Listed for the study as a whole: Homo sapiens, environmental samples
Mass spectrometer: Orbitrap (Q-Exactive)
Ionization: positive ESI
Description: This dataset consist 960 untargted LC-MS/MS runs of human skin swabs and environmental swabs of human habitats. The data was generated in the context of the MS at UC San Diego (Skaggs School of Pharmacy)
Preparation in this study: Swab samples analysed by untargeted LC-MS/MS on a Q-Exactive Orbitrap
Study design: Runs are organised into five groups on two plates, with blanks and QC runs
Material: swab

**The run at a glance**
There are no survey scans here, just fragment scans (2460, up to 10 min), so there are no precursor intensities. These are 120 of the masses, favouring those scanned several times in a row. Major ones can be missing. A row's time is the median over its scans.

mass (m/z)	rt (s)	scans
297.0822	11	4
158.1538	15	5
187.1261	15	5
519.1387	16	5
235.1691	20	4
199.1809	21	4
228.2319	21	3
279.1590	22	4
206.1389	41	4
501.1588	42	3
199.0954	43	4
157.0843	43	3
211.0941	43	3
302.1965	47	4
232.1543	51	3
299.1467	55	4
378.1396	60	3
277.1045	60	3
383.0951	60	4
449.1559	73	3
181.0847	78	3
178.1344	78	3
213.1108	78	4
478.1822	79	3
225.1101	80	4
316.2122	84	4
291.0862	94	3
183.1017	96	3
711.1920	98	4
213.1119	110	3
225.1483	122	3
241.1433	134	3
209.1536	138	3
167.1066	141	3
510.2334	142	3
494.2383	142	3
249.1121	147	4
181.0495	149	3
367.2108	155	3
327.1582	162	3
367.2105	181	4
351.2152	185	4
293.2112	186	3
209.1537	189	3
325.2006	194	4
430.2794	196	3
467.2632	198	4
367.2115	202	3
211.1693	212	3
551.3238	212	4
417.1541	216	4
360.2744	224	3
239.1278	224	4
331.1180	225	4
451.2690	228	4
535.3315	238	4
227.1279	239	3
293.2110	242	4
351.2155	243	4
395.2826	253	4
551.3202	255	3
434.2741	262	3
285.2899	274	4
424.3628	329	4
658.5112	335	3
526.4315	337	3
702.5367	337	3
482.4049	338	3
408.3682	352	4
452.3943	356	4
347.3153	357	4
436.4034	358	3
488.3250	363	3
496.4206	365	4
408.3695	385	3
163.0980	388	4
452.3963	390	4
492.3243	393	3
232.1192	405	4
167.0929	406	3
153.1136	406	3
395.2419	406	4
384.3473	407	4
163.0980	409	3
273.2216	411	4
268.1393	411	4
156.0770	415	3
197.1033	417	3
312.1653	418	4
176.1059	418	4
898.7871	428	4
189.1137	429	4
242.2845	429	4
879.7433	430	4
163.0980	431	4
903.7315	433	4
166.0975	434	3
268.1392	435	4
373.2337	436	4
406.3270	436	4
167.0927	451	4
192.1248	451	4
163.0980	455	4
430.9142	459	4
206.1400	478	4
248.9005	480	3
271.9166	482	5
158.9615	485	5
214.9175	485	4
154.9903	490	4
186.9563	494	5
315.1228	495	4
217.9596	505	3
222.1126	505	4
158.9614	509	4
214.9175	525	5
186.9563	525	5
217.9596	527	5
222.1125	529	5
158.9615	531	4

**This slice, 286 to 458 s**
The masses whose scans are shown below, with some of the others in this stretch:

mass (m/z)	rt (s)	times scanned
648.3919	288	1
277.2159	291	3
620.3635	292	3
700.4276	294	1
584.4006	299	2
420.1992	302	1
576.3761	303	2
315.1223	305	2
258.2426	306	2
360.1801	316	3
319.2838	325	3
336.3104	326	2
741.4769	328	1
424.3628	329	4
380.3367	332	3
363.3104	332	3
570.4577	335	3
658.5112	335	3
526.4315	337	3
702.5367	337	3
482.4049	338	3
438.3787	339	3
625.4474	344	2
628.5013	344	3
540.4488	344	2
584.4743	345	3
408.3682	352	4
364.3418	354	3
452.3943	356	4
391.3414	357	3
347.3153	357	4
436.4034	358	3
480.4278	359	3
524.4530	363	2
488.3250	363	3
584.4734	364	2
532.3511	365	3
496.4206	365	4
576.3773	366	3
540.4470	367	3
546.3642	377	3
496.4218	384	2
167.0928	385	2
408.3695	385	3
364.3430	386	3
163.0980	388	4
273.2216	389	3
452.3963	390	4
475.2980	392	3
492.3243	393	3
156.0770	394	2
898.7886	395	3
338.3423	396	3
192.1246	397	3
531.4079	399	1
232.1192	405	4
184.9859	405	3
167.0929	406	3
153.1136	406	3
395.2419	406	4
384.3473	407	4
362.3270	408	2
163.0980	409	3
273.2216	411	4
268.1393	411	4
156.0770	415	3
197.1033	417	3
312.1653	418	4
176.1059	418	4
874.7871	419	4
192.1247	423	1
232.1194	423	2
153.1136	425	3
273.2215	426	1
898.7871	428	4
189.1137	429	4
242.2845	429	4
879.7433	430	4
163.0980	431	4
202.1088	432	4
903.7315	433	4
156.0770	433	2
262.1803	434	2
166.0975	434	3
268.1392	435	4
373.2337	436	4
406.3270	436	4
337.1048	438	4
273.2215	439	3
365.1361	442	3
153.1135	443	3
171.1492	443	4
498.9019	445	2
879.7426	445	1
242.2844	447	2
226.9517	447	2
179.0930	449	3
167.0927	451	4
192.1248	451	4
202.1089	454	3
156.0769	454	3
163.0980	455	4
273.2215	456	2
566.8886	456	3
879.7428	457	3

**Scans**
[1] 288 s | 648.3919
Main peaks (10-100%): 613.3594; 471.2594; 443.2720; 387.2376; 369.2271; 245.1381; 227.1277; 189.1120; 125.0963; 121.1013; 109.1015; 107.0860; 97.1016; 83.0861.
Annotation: Ion C32H58NO12+, likely [M+NH4]+ of C32H54O12; structure open. (p = 0.95).
Peaks:
- 83.0861: C6H11+
- 97.1016: C7H13+
- 107.0860: C8H11+
- 109.1015: C8H13+
- 121.1013: C9H13+
- 125.0963: C8H13O+
- 189.1120: C9H17O4+
- 227.1277: C12H19O4+
- 245.1381: C12H21O5+
- 369.2271: C20H33O6+
- 387.2376: C20H35O7+
- 471.2594: C24H39O9+
- 613.3594: C32H53O11+ (H2O + NH3 lost)

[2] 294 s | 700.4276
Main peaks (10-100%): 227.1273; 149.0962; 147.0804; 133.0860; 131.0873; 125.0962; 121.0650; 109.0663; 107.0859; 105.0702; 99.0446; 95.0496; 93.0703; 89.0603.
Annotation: Composition C36H62NO12+; not identified further. A better scan would help confirm this. (p = 0.91).
Peaks:
- 89.0603: C4H9O2+
- 93.0703: C7H9+
- 95.0496: C6H7O+
- 99.0446: C5H7O2+
- 105.0702: C8H9+
- 107.0859: C8H11+
- 121.0650: C8H9O+
- 125.0962: C8H13O+
- 133.0860: C6H13O3+
- 147.0804: C10H11O+
- 149.0962: C10H13O+
- 227.1273: C12H19O4+

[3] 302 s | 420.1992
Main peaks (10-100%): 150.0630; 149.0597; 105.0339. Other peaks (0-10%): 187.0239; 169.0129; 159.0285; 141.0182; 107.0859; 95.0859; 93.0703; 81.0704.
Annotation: [M+NH4]+ of C22H26O7; best candidate, uncertain: 2-[2-[2-(2-benzoyloxyethoxy)ethoxy]ethoxy]ethyl benzoate, O=C(OCCOCCOCCOCCOC(=O)c1ccccc1)c1ccccc1. A better scan would help confirm this. (p = 0.52).
Peaks:
- 105.0339: C7H5O+
- 141.0182: C6H5O4+
- 149.0597: C9H9O2+
- 187.0239: C7H7O6+
Candidates for C22H26O7 [M+NH4]+, with the chance of each:
- 2-[2-[2-(2-benzoyloxyethoxy)ethoxy]ethoxy]ethyl benzoate, O=C(OCCOCCOCCOCCOC(=O)c1ccccc1)c1ccccc1 0.52
- other 0.48

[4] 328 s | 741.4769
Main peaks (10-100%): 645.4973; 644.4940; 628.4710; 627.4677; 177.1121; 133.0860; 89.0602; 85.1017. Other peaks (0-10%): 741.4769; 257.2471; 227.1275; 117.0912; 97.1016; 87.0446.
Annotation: Ion C38H70NaO12+, likely [M+Na]+ of C38H70O12; structure open. Another ion of the same compound would help confirm this. (p = 0.72).
Peaks:
- 85.1017: C6H13+
- 87.0446: C4H7O2+
- 89.0602: C4H9O2+
- 97.1016: C7H13+
- 117.0912: C6H13O2+
- 133.0860: C6H13O3+
- 177.1121: C8H17O4+
- 227.1275: C12H19O4+
- 257.2471: C16H33O2+
- 627.4677: C32H67O11+
- 741.4769: C38H70NaO12+ precursor

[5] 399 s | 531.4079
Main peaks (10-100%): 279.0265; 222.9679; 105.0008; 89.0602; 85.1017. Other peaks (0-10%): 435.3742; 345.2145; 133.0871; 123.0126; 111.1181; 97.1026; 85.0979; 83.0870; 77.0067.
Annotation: [M+H]+ of C30H58O5S; probably CCCCCCCCCCCCOC(=O)CCSCCC(=O)OCCCCCCC(O)CCCCC or a near isomer. (p = 0.74).
Peaks:
- 85.1017: C6H13+
- 105.0008: C3H5O2S+

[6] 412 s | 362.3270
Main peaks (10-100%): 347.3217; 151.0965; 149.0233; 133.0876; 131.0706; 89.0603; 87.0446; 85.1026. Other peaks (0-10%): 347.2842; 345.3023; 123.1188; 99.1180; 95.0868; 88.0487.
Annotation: Ion C20H44NO4+, likely [M+NH4]+ of C20H40O4; structure open. (p = 0.79).
Peaks:
- 87.0446: C4H7O2+
- 131.0706: C6H11O3+
- 151.0965: C6H15O4+
Candidates for C20H40O4 [M+NH4]+, with the chance of each:
- CCCCCCCCCCCCCCOCCOCCOC(C)=O (in silico) 0.12
- other 0.88

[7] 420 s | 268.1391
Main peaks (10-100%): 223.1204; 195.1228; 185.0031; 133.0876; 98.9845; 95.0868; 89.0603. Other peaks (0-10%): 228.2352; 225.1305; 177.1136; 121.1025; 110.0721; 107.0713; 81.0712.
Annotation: Tentative composition C10H22NO7+. This spectrum alone may not be enough to confirm it.

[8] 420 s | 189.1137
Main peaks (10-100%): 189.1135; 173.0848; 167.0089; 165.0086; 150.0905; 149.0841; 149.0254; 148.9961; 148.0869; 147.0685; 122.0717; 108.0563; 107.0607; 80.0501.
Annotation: Tentative composition C10H13N4+.

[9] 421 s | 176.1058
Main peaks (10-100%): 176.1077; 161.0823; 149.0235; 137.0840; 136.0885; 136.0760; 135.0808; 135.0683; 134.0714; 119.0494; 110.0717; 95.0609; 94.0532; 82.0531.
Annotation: Fragments with one fitting formula: 161.0823 C8H9N4+, 136.0760 C8H10NO+, 135.0808 C9H11O+, 134.0714 C7H8N3+. Often a marker: 136.0760 (tyrosine immonium); isomers are possible. Formula: undetermined. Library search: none.

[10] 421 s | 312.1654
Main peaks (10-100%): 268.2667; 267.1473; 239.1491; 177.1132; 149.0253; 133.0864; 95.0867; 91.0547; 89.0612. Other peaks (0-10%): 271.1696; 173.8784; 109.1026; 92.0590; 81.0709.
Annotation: Fragments with one fitting formula: 133.0864 C6H13O3+, 91.0547 C7H7+. Often a marker: 133.0864 (polyethylene glycol unit), 91.0547 (benzyl or tropylium); isomers are possible. Formula: undetermined. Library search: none.

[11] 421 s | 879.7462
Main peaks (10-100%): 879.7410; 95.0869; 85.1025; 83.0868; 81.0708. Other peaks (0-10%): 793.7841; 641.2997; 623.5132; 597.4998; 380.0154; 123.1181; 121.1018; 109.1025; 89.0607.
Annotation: Tentative composition C57H99O6+. A better scan would help confirm this.

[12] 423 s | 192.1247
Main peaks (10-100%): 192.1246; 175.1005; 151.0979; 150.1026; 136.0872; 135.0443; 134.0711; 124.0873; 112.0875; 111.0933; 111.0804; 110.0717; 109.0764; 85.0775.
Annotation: Composition C9H14N5+; not identified further.

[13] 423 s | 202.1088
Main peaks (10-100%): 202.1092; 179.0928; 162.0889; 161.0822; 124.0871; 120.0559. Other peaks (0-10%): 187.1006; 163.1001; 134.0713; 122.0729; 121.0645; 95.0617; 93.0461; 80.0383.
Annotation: Composition C10H12N5+; not identified further. A better scan would help confirm this. (p = 0.98).
Peaks:
- 120.0559: C6H6N3+ (C4H6N2 lost)
- 124.0871: C6H10N3+ (C4H2N2 lost)
- 134.0713: C7H8N3+ (C3H4N2 lost)
- 161.0822: C8H9N4+ (C2H3N lost)
- 202.1092: C10H12N5+ precursor

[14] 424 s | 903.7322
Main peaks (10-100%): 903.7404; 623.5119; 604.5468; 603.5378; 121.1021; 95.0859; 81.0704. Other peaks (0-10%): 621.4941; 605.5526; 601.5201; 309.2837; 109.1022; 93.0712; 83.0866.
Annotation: Tentative composition C57H98NaO6+.

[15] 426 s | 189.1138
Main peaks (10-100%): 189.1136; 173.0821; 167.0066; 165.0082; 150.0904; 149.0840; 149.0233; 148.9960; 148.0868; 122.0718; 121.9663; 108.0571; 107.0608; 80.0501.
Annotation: Tentative composition C10H13N4+. (p = 0.88).
Peaks:
- 80.0501: C5H6N+
- 107.0608: C6H7N2+ (C4H6N2 lost)
- 122.0718: C6H8N3+ (C4H5N lost)
- 148.0868: C8H10N3+ (C2H3N lost)
- 150.0904: C7H10N4+•
- 173.0821: C9H9N4+ (CH4 lost)
- 189.1136: C10H13N4+ precursor

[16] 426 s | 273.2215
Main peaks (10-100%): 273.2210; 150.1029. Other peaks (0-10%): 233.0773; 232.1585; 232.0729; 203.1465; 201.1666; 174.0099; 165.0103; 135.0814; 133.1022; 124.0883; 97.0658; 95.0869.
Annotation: Tentative composition C19H29O+. A better scan would help confirm this.

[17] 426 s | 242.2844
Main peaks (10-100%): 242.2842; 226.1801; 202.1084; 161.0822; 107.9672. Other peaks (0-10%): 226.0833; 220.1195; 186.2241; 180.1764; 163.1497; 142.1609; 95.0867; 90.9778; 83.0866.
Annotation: Tentative composition C16H36N+.

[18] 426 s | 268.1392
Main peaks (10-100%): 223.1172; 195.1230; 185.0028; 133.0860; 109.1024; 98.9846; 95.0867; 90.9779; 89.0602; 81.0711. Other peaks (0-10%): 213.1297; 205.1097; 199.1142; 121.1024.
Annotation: Tentative composition C10H22NO7+. This spectrum alone may not be enough to confirm it. (p = 0.83).
Peaks:
- 89.0602: C4H9O2+
- 133.0860: C6H13O3+
- 195.1230: C8H19O5+ (C2H3NO2 lost)
- 223.1172: C9H19O6+ (CH3NO lost)

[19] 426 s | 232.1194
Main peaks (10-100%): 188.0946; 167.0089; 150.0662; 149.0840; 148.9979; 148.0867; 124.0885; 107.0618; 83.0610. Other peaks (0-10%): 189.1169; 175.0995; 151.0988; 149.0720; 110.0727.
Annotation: Tentative composition C11H14N5O+. Another ion of the same compound would help confirm this. (p = 0.88).
Peaks:
- 83.0610: C4H7N2+
- 148.0867: C8H10N3+ (C3H4N2O lost)
- 149.0720: C8H9N2O+ (C3H5N3 lost)
- 149.0840: C9H11NO+•
- 150.0662: C7H8N3O+ (C4H6N2 lost)
- 151.0988: C7H11N4+ (C4H3NO lost)

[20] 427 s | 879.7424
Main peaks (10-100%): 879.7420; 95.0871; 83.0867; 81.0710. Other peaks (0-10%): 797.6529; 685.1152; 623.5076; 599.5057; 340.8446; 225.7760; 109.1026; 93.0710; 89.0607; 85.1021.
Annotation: Composition C55H100NaO6+; not identified further. Another ion of the same compound would help confirm this.

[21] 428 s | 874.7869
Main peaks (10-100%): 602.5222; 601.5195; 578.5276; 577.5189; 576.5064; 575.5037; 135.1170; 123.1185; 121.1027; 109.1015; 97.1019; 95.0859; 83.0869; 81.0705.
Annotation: triacylglycerol; TG 52:3; C55H100O6; [M+NH4]+. Sum composition; the individual chains are not resolved.
Peaks:
- 81.0705: C6H9+
- 95.0859: C7H11+
- 97.1019: C7H13+
- 109.1015: C8H13+
- 135.1170: C10H15+
- 575.5037: C37H67O4+
- 577.5189: C37H69O4+
- 601.5195: C39H69O4+

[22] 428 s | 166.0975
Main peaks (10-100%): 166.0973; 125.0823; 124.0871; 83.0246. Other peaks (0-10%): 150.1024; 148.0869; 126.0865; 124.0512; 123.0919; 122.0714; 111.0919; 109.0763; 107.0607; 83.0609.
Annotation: Ion C8H12N3O+, likely [M+H]+ of C8H11N3O; structure open.

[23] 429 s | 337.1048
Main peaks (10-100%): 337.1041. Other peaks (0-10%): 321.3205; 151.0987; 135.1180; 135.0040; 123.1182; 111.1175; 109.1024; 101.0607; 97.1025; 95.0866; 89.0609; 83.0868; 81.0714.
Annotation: Tentative composition C18H18NaO5+.

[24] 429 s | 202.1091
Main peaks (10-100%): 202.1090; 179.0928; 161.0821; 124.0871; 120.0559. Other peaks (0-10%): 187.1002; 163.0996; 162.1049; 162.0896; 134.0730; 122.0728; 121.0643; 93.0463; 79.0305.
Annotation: Composition C10H12N5+; not identified further. A better scan would help confirm this. (p = 0.98).
Peaks:
- 120.0559: C6H6N3+ (C4H6N2 lost)
- 124.0871: C6H10N3+ (C4H2N2 lost)
- 161.0821: C8H9N4+ (C2H3N lost)
- 202.1090: C10H12N5+ precursor

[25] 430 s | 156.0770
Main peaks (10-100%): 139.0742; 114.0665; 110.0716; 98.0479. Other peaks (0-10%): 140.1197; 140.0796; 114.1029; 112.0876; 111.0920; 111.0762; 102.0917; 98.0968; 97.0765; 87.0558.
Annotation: Ion C6H10N3O2+, likely [M+H]+ of C6H9N3O2; structure open. (p = 0.80).
Peaks:
- 87.0558: C3H7N2O+ (C3H3NO lost)
- 97.0765: C5H9N2+ (CHNO2 lost)
- 110.0716: C5H8N3+ (CH2O2 lost)
- 112.0876: C5H10N3+ (CO2 lost)
- 114.0665: C4H8N3O+ (C2H2O lost)
- 139.0742: C6H9N3O+•

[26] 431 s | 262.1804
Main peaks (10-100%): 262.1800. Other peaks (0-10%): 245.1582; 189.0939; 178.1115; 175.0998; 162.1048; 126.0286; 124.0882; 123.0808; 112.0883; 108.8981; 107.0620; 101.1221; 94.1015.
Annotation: Tentative composition C16H24NO2+.

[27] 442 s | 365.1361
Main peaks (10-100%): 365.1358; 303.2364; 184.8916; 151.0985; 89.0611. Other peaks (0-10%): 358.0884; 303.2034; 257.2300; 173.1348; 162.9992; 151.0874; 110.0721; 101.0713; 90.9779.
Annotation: Tentative composition C20H22NaO5+. A better scan would help confirm this.

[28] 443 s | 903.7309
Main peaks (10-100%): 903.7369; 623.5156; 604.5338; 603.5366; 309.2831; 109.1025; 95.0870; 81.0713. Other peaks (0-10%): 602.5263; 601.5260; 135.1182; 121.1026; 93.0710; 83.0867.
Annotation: Composition C57H98NaO6+; not identified further. The selected precursor is its M+2 isotope peak.

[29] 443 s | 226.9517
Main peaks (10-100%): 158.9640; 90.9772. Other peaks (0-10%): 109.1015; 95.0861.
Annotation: Likely salt cluster ion. (p = 0.97)

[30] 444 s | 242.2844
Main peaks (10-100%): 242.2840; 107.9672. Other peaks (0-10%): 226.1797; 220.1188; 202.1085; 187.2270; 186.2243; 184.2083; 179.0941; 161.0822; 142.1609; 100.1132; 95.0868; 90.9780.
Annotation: Composition C16H36N+; not identified further.

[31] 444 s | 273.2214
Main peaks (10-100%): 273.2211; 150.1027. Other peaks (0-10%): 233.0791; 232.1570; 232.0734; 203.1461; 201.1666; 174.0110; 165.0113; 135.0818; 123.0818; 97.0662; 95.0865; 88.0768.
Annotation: Tentative composition C19H29O+.

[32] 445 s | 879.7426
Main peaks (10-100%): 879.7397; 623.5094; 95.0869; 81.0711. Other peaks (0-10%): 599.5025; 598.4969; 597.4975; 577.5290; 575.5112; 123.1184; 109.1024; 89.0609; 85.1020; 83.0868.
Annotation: Composition C55H100NaO6+; not identified further. A better scan would help confirm this.

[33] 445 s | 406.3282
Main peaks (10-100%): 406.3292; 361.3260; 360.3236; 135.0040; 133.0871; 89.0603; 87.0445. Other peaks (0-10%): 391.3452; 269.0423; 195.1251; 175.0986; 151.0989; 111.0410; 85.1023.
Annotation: Tentative composition C23H45NNaO3+. A better scan would help confirm this. (p = 0.69).
Peaks:
- 87.0445: C4H7O2+
- 111.0410: C4H8NaO2+
- 360.3236: C22H43NNaO+ (CH2O2 lost)
- 406.3292: C23H45NNaO3+ precursor

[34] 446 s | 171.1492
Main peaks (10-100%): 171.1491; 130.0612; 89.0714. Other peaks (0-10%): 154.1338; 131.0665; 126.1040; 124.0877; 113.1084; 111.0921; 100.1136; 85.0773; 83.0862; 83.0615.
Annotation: Tentative composition C9H19N2O+. A better scan would help confirm this. Much of the strong signal is not assigned to this ion.

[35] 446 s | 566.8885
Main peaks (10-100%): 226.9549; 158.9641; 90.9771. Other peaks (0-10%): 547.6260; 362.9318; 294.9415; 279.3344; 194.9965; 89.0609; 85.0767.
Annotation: Likely salt cluster ion. (p = 0.80)

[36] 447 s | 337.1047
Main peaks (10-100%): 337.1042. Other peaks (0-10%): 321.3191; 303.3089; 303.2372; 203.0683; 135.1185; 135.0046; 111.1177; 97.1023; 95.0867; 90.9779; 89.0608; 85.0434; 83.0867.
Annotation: Tentative composition C18H18NaO5+.

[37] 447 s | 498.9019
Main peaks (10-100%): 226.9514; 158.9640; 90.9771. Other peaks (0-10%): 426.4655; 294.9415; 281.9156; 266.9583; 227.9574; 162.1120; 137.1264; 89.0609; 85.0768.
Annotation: Likely salt cluster ion. (p = 0.96)

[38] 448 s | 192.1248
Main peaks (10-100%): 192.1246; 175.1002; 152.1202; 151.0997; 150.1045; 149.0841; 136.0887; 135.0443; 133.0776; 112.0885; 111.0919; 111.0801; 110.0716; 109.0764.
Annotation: Composition C9H14N5+; not identified further. A better scan would help confirm this.

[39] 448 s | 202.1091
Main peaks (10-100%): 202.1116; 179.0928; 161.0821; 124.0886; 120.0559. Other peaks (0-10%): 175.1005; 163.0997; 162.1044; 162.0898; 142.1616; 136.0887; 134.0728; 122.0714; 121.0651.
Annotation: Tentative composition C10H12N5+. Another ion of the same compound would help confirm this. (p = 0.84).
Peaks:
- 120.0559: C6H6N3+ (C4H6N2 lost)
- 122.0714: C6H8N3+ (C4H4N2 lost)
- 161.0821: C8H9N4+ (C2H3N lost)

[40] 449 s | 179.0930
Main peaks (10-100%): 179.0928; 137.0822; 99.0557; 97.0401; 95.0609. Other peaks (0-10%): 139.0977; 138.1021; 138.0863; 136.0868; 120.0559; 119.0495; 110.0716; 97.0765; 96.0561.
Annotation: Ion C8H11N4O+, likely [M+H]+ of C8H10N4O; structure open. (p = 0.82).
Peaks:
- 95.0609: C5H7N2+ (C3H4N2O lost)
- 97.0401: C4H5N2O+ (C4H6N2 lost)
- 99.0557: C4H7N2O+ (C4H4N2 lost)
- 110.0716: C5H8N3+ (C3H3NO lost)
- 120.0559: C6H6N3+ (C2H5NO lost)
- 136.0868: C7H10N3+ (HNCO lost)
- 137.0822: C6H9N4+ (C2H2O lost)
- 179.0928: C8H11N4O+ precursor

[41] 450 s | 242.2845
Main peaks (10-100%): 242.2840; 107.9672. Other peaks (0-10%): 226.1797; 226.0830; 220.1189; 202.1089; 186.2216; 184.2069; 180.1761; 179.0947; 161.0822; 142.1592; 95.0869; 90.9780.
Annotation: Tentative composition C16H36N+.

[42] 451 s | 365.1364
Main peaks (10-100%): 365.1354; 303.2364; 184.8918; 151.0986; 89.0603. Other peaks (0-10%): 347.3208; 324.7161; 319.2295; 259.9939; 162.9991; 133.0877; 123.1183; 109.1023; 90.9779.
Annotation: Tentative composition C20H22NaO5+. A better scan would help confirm this.

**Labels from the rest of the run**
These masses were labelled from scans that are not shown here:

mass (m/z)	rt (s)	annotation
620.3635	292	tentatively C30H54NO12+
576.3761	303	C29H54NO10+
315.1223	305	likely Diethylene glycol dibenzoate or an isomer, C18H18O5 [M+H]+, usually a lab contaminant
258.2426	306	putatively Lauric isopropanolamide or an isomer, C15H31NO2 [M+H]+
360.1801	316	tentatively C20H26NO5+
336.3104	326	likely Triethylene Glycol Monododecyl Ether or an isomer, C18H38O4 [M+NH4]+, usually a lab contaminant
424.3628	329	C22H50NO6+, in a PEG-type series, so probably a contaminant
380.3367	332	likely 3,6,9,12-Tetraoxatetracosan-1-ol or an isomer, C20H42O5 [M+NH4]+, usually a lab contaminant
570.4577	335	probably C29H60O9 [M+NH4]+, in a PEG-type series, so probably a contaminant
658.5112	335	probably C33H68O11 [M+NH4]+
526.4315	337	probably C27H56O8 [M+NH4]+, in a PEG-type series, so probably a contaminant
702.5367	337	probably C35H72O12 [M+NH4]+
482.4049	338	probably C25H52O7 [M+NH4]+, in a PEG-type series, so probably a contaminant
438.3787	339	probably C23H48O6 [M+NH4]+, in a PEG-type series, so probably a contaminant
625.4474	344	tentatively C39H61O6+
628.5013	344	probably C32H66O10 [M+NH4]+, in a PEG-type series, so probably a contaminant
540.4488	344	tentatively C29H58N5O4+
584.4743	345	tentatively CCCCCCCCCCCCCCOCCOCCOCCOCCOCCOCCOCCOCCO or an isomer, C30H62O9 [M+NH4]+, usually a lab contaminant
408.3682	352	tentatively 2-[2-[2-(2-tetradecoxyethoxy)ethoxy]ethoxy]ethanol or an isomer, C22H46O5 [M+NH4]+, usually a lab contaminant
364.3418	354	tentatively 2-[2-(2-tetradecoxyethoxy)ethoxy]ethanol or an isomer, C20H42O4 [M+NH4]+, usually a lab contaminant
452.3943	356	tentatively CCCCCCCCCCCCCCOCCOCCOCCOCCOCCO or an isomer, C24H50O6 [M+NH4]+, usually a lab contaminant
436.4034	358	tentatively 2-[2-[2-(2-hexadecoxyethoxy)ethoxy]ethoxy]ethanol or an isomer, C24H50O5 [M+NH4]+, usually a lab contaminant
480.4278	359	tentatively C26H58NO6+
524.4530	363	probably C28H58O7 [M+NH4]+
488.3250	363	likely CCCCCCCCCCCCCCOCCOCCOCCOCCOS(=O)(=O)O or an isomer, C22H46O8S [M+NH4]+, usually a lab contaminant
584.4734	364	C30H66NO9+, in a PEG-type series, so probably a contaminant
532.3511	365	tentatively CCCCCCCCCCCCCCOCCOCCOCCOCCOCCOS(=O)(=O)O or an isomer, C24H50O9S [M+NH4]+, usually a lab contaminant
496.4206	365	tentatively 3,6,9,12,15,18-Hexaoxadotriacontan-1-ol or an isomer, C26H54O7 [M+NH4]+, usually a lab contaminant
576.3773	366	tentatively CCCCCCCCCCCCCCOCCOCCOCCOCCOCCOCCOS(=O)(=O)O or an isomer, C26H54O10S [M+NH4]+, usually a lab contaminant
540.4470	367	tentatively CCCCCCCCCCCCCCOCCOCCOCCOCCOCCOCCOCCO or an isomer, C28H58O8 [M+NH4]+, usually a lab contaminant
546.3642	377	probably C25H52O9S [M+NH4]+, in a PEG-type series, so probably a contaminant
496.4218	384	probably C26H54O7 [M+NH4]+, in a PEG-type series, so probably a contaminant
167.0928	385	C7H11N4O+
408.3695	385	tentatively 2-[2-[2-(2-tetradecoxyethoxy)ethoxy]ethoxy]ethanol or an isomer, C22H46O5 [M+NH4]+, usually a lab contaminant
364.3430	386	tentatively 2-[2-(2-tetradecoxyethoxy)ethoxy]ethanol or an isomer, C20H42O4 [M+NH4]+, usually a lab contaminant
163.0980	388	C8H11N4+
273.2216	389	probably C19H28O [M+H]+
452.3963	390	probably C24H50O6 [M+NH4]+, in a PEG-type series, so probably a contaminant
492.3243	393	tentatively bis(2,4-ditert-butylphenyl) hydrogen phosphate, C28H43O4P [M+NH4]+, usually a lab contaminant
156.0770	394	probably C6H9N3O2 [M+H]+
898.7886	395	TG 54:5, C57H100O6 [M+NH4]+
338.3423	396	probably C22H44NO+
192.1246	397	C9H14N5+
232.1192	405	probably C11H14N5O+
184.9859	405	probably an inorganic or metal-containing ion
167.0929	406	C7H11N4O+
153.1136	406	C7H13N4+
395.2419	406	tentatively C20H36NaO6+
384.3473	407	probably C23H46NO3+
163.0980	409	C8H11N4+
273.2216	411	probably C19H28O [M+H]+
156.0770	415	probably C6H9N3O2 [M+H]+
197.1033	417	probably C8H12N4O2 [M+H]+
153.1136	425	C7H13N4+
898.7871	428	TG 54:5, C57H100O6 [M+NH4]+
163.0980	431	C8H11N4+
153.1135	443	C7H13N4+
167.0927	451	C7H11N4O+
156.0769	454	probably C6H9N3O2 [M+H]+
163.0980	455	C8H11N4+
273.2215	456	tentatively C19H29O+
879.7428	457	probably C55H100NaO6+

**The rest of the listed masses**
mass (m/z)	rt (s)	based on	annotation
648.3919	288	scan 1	probably C32H54O12 [M+NH4]+
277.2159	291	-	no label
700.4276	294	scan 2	probably C36H62NO12+
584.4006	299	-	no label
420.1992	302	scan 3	tentatively 2-[2-[2-(2-benzoyloxyethoxy)ethoxy]ethoxy]ethyl benzoate, C22H26O7 [M+NH4]+, usually a lab contaminant
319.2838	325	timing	probably [M+H]+ of the molecule that gives 336.3104 (likely Triethylene Glycol Monododecyl Ether or an isomer), usually a lab contaminant
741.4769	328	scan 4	probably C38H70O12 [M+Na]+
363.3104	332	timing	probably [M+H]+ of the molecule that gives 380.3367 (likely 3,6,9,12-Tetraoxatetracosan-1-ol or an isomer), usually a lab contaminant
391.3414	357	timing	probably [M+H]+ of the molecule that gives 408.3682 (C22H46O5), usually a lab contaminant
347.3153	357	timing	probably [M+H]+ of the molecule that gives 364.3418 (tentatively 2-[2-(2-tetradecoxyethoxy)ethoxy]ethanol or an isomer), usually a lab contaminant
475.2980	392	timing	probably [M+H]+ of the molecule that gives 492.3243 (C28H43O4P), usually a lab contaminant
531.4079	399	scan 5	likely CCCCCCCCCCCCOC(=O)CCSCCC(=O)OCCCCCCC(O)CCCCC or an isomer, C30H58O5S [M+H]+, usually a lab contaminant
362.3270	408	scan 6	probably C20H40O4 [M+NH4]+
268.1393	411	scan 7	tentatively C10H22NO7+
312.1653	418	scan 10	no label
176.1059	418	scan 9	no label
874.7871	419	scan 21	TG 52:3, C55H100O6 [M+NH4]+
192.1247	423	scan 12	probably C9H14N5+
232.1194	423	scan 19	tentatively C11H14N5O+
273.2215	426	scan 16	tentatively C19H29O+
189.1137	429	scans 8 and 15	tentatively C10H13N4+
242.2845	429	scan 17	tentatively C16H36N+
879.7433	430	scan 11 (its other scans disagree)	tentatively C57H99O6+
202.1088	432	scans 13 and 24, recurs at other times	probably C10H12N5+ (perhaps background, or a peak's tail)
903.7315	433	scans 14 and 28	perhaps an isotope peak of C57H98NaO6+
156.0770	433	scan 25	probably C6H9N3O2 [M+H]+
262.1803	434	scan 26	tentatively C16H24NO2+
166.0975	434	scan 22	probably C8H11N3O [M+H]+
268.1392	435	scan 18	tentatively C10H22NO7+
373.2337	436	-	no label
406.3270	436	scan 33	tentatively C23H45NNaO3+
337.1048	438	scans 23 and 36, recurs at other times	tentatively C18H18NaO5+ (perhaps background, or a peak's tail)
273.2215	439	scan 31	tentatively C19H29O+
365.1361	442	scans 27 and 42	tentatively C20H22NaO5+
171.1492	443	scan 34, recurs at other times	tentatively C9H19N2O+ (the spectrum may be mixed) (perhaps background, or a peak's tail)
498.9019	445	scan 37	probably a salt cluster ion
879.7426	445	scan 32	probably C55H100NaO6+
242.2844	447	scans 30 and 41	probably C16H36N+
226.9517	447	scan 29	probably a salt cluster ion
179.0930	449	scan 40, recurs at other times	probably C8H10N4O [M+H]+ (perhaps background, or a peak's tail)
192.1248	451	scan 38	probably C9H14N5+
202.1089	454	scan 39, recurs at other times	tentatively C10H12N5+ (perhaps background, or a peak's tail)
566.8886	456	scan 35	probably a salt cluster ion

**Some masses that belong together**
- At 326 s, 2 masses probably come from one molecule, likely Triethylene Glycol Monododecyl Ether or an isomer (C18H38O4), usually a lab contaminant: 336.3104 [M+NH4]+ and 319.2838 [M+H]+.
- At 332 s, 2 masses probably come from one molecule, likely 3,6,9,12-Tetraoxatetracosan-1-ol or an isomer (C20H42O5), usually a lab contaminant: 380.3367 [M+NH4]+ and 363.3104 [M+H]+.
- At 352 s, 2 masses probably come from one molecule, tentatively 2-[2-[2-(2-tetradecoxyethoxy)ethoxy]ethoxy]ethanol or an isomer (C22H46O5), usually a lab contaminant: 408.3682 [M+NH4]+ and 391.3414 [M+H]+.
- At 354 s, 2 masses probably come from one molecule, tentatively 2-[2-(2-tetradecoxyethoxy)ethoxy]ethanol or an isomer (C20H42O4), usually a lab contaminant: 364.3418 [M+NH4]+ and 347.3153 [M+H]+.
- At 393 s, 2 masses probably come from one molecule, tentatively bis(2,4-ditert-butylphenyl) hydrogen phosphate (C28H43O4P), usually a lab contaminant: 492.3243 [M+NH4]+ and 475.2980 [M+H]+.